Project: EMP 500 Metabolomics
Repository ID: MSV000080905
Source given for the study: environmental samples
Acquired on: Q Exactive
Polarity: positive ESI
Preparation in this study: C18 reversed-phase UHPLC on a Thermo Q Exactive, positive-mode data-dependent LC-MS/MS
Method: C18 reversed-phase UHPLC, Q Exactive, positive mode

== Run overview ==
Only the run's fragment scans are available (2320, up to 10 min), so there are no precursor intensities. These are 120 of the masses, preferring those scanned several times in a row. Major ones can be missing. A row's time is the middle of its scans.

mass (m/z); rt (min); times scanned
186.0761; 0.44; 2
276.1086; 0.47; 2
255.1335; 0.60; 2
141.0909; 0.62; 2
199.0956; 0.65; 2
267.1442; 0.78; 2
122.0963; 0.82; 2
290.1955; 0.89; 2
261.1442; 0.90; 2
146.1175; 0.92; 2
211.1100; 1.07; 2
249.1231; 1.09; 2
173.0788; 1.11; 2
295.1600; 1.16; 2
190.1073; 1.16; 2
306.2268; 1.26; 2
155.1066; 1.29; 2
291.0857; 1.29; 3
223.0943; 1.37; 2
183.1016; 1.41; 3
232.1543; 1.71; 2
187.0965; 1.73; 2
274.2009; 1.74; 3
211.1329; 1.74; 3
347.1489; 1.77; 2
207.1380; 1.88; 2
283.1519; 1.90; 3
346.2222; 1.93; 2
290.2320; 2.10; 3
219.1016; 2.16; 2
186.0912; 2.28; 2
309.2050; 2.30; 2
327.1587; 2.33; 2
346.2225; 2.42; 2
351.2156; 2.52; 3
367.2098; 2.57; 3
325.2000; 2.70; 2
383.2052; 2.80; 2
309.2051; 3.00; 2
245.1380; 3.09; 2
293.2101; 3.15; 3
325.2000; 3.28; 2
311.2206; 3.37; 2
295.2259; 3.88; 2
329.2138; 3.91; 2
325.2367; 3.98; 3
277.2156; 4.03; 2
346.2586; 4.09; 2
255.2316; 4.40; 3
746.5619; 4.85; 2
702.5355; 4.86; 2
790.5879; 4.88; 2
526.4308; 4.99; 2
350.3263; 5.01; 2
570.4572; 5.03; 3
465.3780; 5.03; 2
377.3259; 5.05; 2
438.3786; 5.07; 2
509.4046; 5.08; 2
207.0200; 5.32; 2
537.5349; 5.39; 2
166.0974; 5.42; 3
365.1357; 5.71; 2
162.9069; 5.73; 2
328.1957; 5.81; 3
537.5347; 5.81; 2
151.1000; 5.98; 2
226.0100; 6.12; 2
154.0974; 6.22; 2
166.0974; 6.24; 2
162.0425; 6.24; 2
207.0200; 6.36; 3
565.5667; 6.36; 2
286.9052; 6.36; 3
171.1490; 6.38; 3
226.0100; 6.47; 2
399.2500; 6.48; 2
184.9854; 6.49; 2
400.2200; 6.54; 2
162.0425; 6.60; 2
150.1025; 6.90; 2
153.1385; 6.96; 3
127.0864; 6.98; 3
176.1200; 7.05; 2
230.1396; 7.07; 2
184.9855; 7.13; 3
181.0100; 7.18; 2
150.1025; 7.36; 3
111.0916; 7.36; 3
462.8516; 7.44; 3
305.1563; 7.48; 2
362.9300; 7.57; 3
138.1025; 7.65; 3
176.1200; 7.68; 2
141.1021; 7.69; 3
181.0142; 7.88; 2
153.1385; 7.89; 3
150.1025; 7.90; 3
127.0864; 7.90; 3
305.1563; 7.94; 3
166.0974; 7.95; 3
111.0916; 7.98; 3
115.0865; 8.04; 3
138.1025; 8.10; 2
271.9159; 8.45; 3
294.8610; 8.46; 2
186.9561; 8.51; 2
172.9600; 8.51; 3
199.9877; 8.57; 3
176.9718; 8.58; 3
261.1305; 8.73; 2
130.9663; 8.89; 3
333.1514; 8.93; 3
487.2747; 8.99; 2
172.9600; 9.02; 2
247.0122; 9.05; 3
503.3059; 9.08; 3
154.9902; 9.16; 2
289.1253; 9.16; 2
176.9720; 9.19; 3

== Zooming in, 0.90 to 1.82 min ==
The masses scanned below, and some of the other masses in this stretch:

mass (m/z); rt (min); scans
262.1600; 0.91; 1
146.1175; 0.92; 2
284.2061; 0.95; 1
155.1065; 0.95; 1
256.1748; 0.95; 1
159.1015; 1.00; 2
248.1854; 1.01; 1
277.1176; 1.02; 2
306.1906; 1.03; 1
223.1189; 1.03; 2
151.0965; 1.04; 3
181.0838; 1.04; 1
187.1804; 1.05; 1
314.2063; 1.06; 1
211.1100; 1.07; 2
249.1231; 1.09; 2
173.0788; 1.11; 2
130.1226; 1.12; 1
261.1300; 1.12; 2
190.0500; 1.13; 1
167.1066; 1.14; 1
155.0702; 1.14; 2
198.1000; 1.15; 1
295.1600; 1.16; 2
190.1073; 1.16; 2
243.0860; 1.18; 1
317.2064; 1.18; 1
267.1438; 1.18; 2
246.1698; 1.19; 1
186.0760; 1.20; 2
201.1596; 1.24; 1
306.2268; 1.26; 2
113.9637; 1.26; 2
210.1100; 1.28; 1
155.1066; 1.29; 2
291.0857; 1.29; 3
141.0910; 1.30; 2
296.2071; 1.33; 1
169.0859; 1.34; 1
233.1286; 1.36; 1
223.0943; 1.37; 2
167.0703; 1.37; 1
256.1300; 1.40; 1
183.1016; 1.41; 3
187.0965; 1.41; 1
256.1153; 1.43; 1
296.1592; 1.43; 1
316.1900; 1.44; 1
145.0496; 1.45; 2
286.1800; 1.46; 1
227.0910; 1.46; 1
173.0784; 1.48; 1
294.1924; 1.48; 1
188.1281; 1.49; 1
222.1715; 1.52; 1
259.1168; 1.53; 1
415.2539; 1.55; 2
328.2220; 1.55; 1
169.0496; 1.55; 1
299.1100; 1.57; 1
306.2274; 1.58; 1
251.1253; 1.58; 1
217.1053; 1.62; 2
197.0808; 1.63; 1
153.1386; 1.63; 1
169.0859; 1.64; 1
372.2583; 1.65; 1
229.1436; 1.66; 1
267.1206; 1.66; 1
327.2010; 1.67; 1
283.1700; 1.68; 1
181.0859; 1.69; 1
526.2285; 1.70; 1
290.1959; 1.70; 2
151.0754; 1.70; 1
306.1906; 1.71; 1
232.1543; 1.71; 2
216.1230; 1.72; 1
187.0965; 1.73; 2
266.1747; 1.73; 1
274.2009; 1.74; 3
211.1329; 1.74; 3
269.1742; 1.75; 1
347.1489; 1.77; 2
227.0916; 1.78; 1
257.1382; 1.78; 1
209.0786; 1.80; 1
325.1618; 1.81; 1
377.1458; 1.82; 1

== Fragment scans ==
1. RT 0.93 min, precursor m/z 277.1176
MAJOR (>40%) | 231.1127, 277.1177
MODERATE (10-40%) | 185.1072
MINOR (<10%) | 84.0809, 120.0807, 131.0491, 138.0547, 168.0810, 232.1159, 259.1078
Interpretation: Best ion formula, uncertain: C14H17N2O4+. This scan alone may not settle the call.
Peaks: 84.0809 = C5H10N+ | 168.0810 = C12H10N+ | 185.1072 = C12H13N2+ (loss of C2H4O4) | 231.1127 = C13H15N2O2+ (loss of CH2O2) | 259.1078 = C14H15N2O3+ (loss of H2O) | 277.1177 = precursor

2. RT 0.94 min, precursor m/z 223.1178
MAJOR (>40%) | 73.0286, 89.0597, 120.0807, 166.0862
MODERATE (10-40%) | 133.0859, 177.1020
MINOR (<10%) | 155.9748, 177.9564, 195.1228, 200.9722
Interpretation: Small ions: 120.0807 C8H10N+, 89.0597 C4H9O2+, 73.0286 C3H5O2+.

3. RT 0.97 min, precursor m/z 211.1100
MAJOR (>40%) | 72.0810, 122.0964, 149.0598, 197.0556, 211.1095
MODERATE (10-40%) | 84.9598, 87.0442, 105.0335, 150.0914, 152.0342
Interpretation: Small ions: 72.0810 C4H10N+.

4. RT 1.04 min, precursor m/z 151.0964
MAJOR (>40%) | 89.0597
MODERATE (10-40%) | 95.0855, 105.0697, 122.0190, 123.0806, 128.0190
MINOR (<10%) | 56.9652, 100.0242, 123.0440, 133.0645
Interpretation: Tentatively Triethylene glycol, OCCOCCOCCO (C6H14O4, [M+H]+).
Peaks: 89.0597 = C4H9O2+ (loss of C2H6O2)
Structure candidates for C6H14O4 [M+H]+, most likely first: 0.53 Triethylene glycol, OCCOCCOCCO | 0.47 none of these

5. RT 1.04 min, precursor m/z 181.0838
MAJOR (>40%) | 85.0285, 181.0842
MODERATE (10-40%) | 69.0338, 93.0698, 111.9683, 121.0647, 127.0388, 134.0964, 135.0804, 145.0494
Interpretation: Small ions: 85.0285 C4H5O2+, 69.0338 C4H5O+.

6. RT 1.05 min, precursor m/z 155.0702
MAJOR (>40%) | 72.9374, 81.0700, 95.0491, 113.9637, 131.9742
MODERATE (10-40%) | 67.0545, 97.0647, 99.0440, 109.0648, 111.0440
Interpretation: The ion is C8H11O3+.
Peaks: 67.0545 = C5H7+ (loss of C3H4O3) | 81.0700 = C6H9+ (loss of C2H2O3) | 95.0491 = C6H7O+ (loss of C2H4O2) | 97.0647 = C6H9O+ (loss of C2H2O2) | 99.0440 = C5H7O2+ (loss of C3H4O) | 109.0648 = C7H9O+ (loss of CH2O2) | 111.0440 = C6H7O2+ (loss of C2H4O)

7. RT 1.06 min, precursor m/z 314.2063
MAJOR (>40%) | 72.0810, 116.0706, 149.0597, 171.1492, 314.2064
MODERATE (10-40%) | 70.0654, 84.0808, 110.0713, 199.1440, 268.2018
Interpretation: Tentatively Val-Val-Pro, CC(C)C(N)C(=O)NC(C(=O)N1CCCC1C(=O)O)C(C)C or a related isomer (C15H27N3O4, [M+H]+).
Peaks: 70.0654 = C4H8N+ | 72.0810 = C4H10N+ | 84.0808 = C5H10N+ | 110.0713 = C5H8N3+ | 116.0706 = C5H10NO2+ | 149.0597 = C9H9O2+ | 171.1492 = C9H19N2O+ | 199.1440 = C10H19N2O2+ | 268.2018 = C14H26N3O2+ (loss of CH2O2) | 314.2064 = precursor
Structure candidates for C15H27N3O4 [M+H]+, most likely first: 0.38 Val-Val-Pro, CC(C)C(N)C(=O)NC(C(=O)N1CCCC1C(=O)O)C(C)C | 0.62 none of these

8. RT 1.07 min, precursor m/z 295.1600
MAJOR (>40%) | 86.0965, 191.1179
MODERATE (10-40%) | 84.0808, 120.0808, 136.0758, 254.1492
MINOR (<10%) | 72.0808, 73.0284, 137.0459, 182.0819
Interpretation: Small ions: 120.0808 C8H10N+, 86.0965 C5H12N+, 84.0808 C5H10N+, 73.0284 C3H5O2+, 72.0808 C4H10N+.

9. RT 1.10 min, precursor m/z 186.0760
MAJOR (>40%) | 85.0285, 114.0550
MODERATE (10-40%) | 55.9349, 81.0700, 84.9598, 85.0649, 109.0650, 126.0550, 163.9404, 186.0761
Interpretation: Best ion formula, uncertain: C8H12NO4+.
Peaks: 81.0700 = C6H9+ | 85.0285 = C4H5O2+ | 85.0649 = C5H9O+ | 109.0650 = C7H9O+ (loss of CH3NO3) | 114.0550 = C5H8NO2+ (loss of C3H4O2) | 126.0550 = C6H8NO2+ (loss of C2H4O2) | 186.0761 = precursor

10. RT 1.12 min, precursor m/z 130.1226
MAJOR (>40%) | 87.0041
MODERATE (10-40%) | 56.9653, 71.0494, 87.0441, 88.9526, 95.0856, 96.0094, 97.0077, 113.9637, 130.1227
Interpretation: The ion is C7H16NO+. Some main peaks are unassigned, so the spectrum may be mixed.

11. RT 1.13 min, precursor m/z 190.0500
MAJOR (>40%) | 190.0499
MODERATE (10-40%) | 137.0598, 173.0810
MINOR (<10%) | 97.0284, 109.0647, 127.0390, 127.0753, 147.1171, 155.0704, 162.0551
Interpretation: The ion is C10H8NO3+.

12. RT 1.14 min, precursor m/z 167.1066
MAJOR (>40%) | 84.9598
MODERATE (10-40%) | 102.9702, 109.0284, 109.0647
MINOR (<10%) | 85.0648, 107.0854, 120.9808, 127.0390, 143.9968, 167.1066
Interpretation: Ion C10H15O2+, likely [M+H]+ of C10H14O2; structure open. Some main peaks are unassigned, so the spectrum may be mixed.

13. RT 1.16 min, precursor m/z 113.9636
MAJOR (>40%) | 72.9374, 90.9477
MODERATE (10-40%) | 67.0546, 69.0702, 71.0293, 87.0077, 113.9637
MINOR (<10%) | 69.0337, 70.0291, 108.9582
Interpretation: Probably not a sample metabolite as such: iron adduct ion, FeC2H4NO+.

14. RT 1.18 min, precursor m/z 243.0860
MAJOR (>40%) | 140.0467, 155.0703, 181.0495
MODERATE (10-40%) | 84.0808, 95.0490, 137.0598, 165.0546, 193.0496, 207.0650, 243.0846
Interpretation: Mass differences fit 2 H2O to 207.0650. Small ions: 84.0808 C5H10N+.

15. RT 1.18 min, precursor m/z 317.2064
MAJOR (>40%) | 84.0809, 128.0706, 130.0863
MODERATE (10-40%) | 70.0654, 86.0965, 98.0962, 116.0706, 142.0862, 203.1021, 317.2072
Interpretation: Ion C15H29N2O5+, likely [M+H]+ of C15H28N2O5; structure open.
Peaks: 70.0654 = C4H8N+ | 84.0809 = C5H10N+ | 86.0965 = C5H12N+ | 98.0962 = C6H12N+ | 116.0706 = C5H10NO2+ | 128.0706 = C6H10NO2+ | 130.0863 = C6H12NO2+ | 142.0862 = C7H12NO2+ | 203.1021 = C8H15N2O4+ | 317.2072 = precursor

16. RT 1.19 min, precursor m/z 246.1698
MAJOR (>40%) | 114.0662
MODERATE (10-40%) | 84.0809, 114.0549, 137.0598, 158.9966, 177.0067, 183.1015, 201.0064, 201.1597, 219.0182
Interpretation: Best ion formula, uncertain: C12H24NO4+.

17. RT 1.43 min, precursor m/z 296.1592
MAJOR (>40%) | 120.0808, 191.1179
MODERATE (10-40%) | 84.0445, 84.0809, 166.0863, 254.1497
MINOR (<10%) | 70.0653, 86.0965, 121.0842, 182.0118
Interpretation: Best ion formula, uncertain: C14H22N3O4+.
Peaks: 70.0653 = C4H8N+ | 84.0445 = C4H6NO+ | 84.0809 = C5H10N+ | 86.0965 = C5H12N+ | 120.0808 = C8H10N+ | 166.0863 = C9H12NO2+ | 191.1179 = C11H15N2O+ | 254.1497 = C12H20N3O3+ (loss of C2H2O)
Structure candidates for C14H18N2O4 [M+NH4]+, most likely first: 0.15 2-(2-acetamidopropanoylamino)-3-phenylpropanoic acid, CC(=O)NC(C)C(=O)NC(Cc1ccccc1)C(=O)O | 0.85 none of these

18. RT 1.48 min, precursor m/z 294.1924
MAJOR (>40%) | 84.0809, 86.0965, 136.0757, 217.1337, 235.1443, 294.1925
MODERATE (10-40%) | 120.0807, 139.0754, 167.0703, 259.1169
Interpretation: Best ion formula, uncertain: C13H28NO6+. This scan alone may not settle the call.
Peaks: 84.0809 = C5H10N+ | 86.0965 = C5H12N+ | 120.0807 = C8H10N+ | 136.0757 = C8H10NO+ | 139.0754 = C8H11O2+ | 294.1925 = precursor

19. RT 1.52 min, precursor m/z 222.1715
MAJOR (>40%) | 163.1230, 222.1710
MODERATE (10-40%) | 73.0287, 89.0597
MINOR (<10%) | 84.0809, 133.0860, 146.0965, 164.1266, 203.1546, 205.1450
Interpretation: Best ion formula, uncertain: C11H20N5+.
Peaks: 84.0809 = C5H10N+ | 163.1230 = C10H15N2+ (loss of CH5N3) | 205.1450 = C11H17N4+ (loss of NH3) | 222.1710 = precursor

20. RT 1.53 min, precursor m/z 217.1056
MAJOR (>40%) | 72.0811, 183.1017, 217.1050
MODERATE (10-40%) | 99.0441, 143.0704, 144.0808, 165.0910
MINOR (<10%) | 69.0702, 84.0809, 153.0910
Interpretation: Mass differences fit CH2O2 + H2O to 153.0910. Small ions: 143.0704 C7H11O3+, 84.0809 C5H10N+, 72.0811 C4H10N+, 69.0702 C5H9+.

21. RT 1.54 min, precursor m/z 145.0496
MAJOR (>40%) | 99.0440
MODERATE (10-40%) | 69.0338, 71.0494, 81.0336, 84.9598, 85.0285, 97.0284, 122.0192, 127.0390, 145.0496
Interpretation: Best ion formula, uncertain: C6H9O4+.
Peaks: 69.0338 = C4H5O+ (loss of C2H4O3) | 71.0494 = C4H7O+ (loss of C2H2O3) | 81.0336 = C5H5O+ (loss of CH2O2 + H2O) | 85.0285 = C4H5O2+ (loss of C2H4O2) | 97.0284 = C5H5O2+ (loss of CH4O2) | 99.0440 = C5H7O2+ (loss of CH2O2) | 127.0390 = C6H7O3+ (loss of H2O) | 145.0496 = precursor

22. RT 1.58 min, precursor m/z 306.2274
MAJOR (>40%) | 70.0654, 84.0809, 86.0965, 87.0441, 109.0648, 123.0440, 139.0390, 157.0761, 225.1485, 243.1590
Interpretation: Best ion formula, uncertain: C15H32NO5+. This scan alone may not settle the call.
Peaks: 70.0654 = C4H8N+ | 84.0809 = C5H10N+ | 86.0965 = C5H12N+ | 87.0441 = C4H7O2+ | 109.0648 = C7H9O+ | 123.0440 = C7H7O2+ | 139.0390 = C7H7O3+ | 225.1485 = C13H21O3+ | 243.1590 = C13H23O4+

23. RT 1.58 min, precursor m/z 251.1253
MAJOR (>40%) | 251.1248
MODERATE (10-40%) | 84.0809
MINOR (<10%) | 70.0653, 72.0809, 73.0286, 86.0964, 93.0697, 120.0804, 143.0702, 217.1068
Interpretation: Small ions: 120.0804 C8H10N+, 93.0697 C7H9+, 86.0964 C5H12N+, 84.0809 C5H10N+, 73.0286 C3H5O2+, 72.0809 C4H10N+, 70.0653 C4H8N+.

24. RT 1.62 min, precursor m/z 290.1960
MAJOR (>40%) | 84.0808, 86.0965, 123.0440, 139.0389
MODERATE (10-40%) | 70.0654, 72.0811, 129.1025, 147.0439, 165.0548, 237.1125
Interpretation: The ion is C14H28NO5+. This scan alone may not settle the call.
Peaks: 123.0440 = C7H7O2+ | 139.0389 = C7H7O3+ | 147.0439 = C9H7O2+

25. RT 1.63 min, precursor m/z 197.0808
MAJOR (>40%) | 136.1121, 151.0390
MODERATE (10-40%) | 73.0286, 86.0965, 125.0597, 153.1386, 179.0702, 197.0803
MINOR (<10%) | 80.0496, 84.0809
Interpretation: Mass differences fit H2O to 179.0702, C2H6O to 151.0390. Small ions: 80.0496 C5H6N+, 73.0286 C3H5O2+.

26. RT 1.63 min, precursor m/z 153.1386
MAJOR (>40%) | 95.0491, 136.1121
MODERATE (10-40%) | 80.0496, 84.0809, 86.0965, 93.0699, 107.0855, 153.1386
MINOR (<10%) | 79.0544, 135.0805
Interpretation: Best ion formula, uncertain: C9H17N2+.
Peaks: 79.0544 = C6H7+ (loss of C3H10N2) | 80.0496 = C5H6N+ (loss of C4H11N) | 84.0809 = C5H10N+ (loss of C4H7N) | 86.0965 = C5H12N+ (loss of C4H5N) | 93.0699 = C7H9+ (loss of C2H8N2) | 107.0855 = C8H11+ (loss of CH6N2) | 136.1121 = C9H14N+ (loss of NH3) | 153.1386 = precursor

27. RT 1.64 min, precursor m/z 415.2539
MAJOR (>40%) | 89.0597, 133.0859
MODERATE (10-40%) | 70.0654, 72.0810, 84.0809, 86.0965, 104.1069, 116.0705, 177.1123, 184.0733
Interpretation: Small ions: 116.0705 C5H10NO2+, 104.1069 C5H14NO+, 89.0597 C4H9O2+, 86.0965 C5H12N+, 84.0809 C5H10N+, 72.0810 C4H10N+, 70.0654 C4H8N+. Formula candidates: C19H35N4O6+, score 0.12.

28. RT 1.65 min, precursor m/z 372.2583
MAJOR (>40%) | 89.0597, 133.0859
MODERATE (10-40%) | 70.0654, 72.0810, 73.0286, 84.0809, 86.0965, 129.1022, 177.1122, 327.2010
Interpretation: Best ion formula, uncertain: C16H38NO8+. This scan alone may not settle the call.
Peaks: 70.0654 = C4H8N+ | 72.0810 = C4H10N+ | 73.0286 = C3H5O2+ | 84.0809 = C5H10N+ | 86.0965 = C5H12N+ | 89.0597 = C4H9O2+ | 133.0859 = C6H13O3+ | 177.1122 = C8H17O4+ | 327.2010 = C14H31O8+ (loss of C2H7N)

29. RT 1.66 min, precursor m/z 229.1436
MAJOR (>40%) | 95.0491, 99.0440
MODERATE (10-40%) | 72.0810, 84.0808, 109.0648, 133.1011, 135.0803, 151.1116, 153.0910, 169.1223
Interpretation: Mass differences fit C2H4O2 to 169.1223. Small ions: 84.0808 C5H10N+, 72.0810 C4H10N+.

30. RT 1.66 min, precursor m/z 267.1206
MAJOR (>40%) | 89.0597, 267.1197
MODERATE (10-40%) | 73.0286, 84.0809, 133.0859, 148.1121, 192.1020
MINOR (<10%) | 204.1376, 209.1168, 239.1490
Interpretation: Small ions: 148.1121 C10H14N+, 89.0597 C4H9O2+, 84.0809 C5H10N+, 73.0286 C3H5O2+.

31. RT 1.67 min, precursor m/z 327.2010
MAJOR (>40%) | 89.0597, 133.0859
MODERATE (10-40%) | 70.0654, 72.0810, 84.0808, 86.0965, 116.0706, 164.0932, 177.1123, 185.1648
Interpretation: Small ions: 116.0706 C5H10NO2+, 89.0597 C4H9O2+, 86.0965 C5H12N+, 84.0808 C5H10N+, 72.0810 C4H10N+, 70.0654 C4H8N+.

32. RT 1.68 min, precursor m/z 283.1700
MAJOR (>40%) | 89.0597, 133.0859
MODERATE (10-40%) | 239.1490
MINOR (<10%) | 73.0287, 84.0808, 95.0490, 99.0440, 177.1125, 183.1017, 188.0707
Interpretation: Small ions: 89.0597 C4H9O2+, 84.0808 C5H10N+, 73.0287 C3H5O2+.

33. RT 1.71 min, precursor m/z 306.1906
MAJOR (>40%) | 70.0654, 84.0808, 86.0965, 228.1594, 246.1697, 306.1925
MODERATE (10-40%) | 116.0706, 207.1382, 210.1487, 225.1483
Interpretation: Best ion formula, uncertain: C14H28NO6+. This scan alone may not settle the call.
Peaks: 70.0654 = C4H8N+ | 84.0808 = C5H10N+ | 86.0965 = C5H12N+ | 116.0706 = C5H10NO2+ | 207.1382 = C13H19O2+ | 210.1487 = C12H20NO2+ | 225.1483 = C13H21O3+ | 228.1594 = C12H22NO3+ (loss of C2H6O3) | 246.1697 = C12H24NO4+ (loss of C2H4O2) | 306.1925 = precursor
Structure candidates for C14H27NO6 [M+H]+, most likely first: 0.17 amiprilose, CN(C)CCCOC1C(C(O)CO)OC2OC(C)(C)OC21 | 0.83 none of these

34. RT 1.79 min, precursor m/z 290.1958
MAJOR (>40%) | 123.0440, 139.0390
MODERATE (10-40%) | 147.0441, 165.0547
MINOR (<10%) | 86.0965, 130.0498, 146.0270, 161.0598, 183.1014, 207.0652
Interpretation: Ion C14H28NO5+, likely [M+NH4]+ of C14H24O5; structure open. This scan alone may not settle the call.
Peaks: 123.0440 = C7H7O2+ | 139.0390 = C7H7O3+ | 147.0441 = C9H7O2+

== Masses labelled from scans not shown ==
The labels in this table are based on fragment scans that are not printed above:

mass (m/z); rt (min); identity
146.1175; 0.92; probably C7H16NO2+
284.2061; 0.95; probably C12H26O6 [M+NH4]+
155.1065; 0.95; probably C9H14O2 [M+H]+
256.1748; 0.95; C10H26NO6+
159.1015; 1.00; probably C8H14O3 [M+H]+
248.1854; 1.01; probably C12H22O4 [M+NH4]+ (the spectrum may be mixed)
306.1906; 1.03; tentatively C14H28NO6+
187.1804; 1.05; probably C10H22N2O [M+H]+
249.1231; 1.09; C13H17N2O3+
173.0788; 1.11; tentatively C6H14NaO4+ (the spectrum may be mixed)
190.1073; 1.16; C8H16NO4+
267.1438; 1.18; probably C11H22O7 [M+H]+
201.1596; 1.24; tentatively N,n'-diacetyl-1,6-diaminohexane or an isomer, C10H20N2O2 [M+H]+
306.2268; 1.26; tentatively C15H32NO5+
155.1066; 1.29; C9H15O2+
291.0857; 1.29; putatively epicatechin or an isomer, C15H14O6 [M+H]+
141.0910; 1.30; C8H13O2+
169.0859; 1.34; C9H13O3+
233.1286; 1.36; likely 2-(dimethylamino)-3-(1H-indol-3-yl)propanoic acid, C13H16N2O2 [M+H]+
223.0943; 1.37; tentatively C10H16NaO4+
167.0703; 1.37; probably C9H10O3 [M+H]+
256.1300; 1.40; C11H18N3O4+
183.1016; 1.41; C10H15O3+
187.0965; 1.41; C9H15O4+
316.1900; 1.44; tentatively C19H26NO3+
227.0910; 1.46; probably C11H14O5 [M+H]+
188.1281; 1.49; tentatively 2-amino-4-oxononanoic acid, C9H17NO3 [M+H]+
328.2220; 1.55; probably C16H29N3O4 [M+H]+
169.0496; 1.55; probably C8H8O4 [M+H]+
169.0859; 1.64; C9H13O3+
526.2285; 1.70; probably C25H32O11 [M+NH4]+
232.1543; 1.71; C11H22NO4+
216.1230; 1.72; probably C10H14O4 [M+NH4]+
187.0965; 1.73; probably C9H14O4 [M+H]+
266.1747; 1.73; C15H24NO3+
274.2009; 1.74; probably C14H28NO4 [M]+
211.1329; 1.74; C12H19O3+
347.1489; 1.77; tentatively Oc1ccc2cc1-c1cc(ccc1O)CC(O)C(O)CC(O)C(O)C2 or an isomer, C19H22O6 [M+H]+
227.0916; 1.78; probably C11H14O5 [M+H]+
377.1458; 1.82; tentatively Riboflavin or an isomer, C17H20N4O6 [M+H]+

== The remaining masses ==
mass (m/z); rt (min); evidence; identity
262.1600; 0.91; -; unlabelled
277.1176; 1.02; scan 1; tentatively C14H17N2O4+
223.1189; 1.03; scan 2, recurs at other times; unlabelled (perhaps background, or a peak's tail)
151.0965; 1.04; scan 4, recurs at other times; tentatively Triethylene glycol, C6H14O4 [M+H]+, usually a lab contaminant (perhaps background, or a peak's tail)
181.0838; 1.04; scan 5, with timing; probably [M+Na]+ of the molecule that gives 159.1015 (C8H14O3)
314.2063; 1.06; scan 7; tentatively Val-Val-Pro or an isomer, C15H27N3O4 [M+H]+
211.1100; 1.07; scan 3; unlabelled
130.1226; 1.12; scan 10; probably C7H16NO+ (the spectrum may be mixed)
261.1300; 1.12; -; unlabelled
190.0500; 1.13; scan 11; probably C10H8NO3+
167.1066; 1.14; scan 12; probably C10H14O2 [M+H]+ (the spectrum may be mixed)
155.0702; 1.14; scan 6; C8H11O3+
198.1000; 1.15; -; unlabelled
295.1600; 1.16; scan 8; unlabelled
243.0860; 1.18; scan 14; unlabelled
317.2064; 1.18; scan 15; probably C15H28N2O5 [M+H]+
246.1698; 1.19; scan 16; tentatively C12H24NO4+
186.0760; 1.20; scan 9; tentatively C8H12NO4+
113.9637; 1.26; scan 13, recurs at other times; probably an iron adduct ion (perhaps background, or a peak's tail)
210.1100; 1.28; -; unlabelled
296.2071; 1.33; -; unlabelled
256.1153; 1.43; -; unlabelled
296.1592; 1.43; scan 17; tentatively C14H22N3O4+
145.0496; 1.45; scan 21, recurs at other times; tentatively C6H9O4+ (perhaps background, or a peak's tail)
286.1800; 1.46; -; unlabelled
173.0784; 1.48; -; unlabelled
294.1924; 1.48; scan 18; tentatively C13H28NO6+
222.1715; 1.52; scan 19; tentatively C11H20N5+
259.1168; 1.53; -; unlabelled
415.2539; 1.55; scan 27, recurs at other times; unlabelled (perhaps background, or a peak's tail)
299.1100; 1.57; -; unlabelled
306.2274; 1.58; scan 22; tentatively C15H32NO5+
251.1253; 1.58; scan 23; unlabelled
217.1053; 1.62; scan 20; unlabelled
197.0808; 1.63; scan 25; unlabelled
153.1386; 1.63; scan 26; tentatively C9H17N2+
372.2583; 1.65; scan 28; tentatively C16H38NO8+
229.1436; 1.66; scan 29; unlabelled
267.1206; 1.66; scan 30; unlabelled
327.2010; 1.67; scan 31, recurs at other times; unlabelled (perhaps background, or a peak's tail)
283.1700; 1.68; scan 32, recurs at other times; unlabelled (perhaps background, or a peak's tail)
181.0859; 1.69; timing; probably [M+H-H2O]+ of the molecule that gives 216.1230 (C10H14O4)
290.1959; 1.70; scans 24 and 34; probably C14H24O5 [M+NH4]+
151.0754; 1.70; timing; probably [M+H-2H2O]+ of the molecule that gives 187.0965 (C9H14O4)
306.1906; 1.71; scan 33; tentatively C14H28NO6+
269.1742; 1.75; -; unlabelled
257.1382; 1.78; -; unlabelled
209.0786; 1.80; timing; probably [M+Na]+ of the molecule that gives 187.0965 (C9H14O4)
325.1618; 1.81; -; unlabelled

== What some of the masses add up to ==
- At 1.00 min, 2 masses probably come from one molecule, C8H14O3: 159.1015 [M+H]+ and 181.0838 [M+Na]+.
- At 1.72 min, 2 masses probably come from one molecule, C10H14O4: 216.1230 [M+NH4]+ and 181.0859 [M+H-H2O]+.
- At 1.73 min, 3 masses probably come from one molecule, C9H14O4: 187.0965 [M+H]+, 209.0786 [M+Na]+ and 151.0754 [M+H-2H2O]+.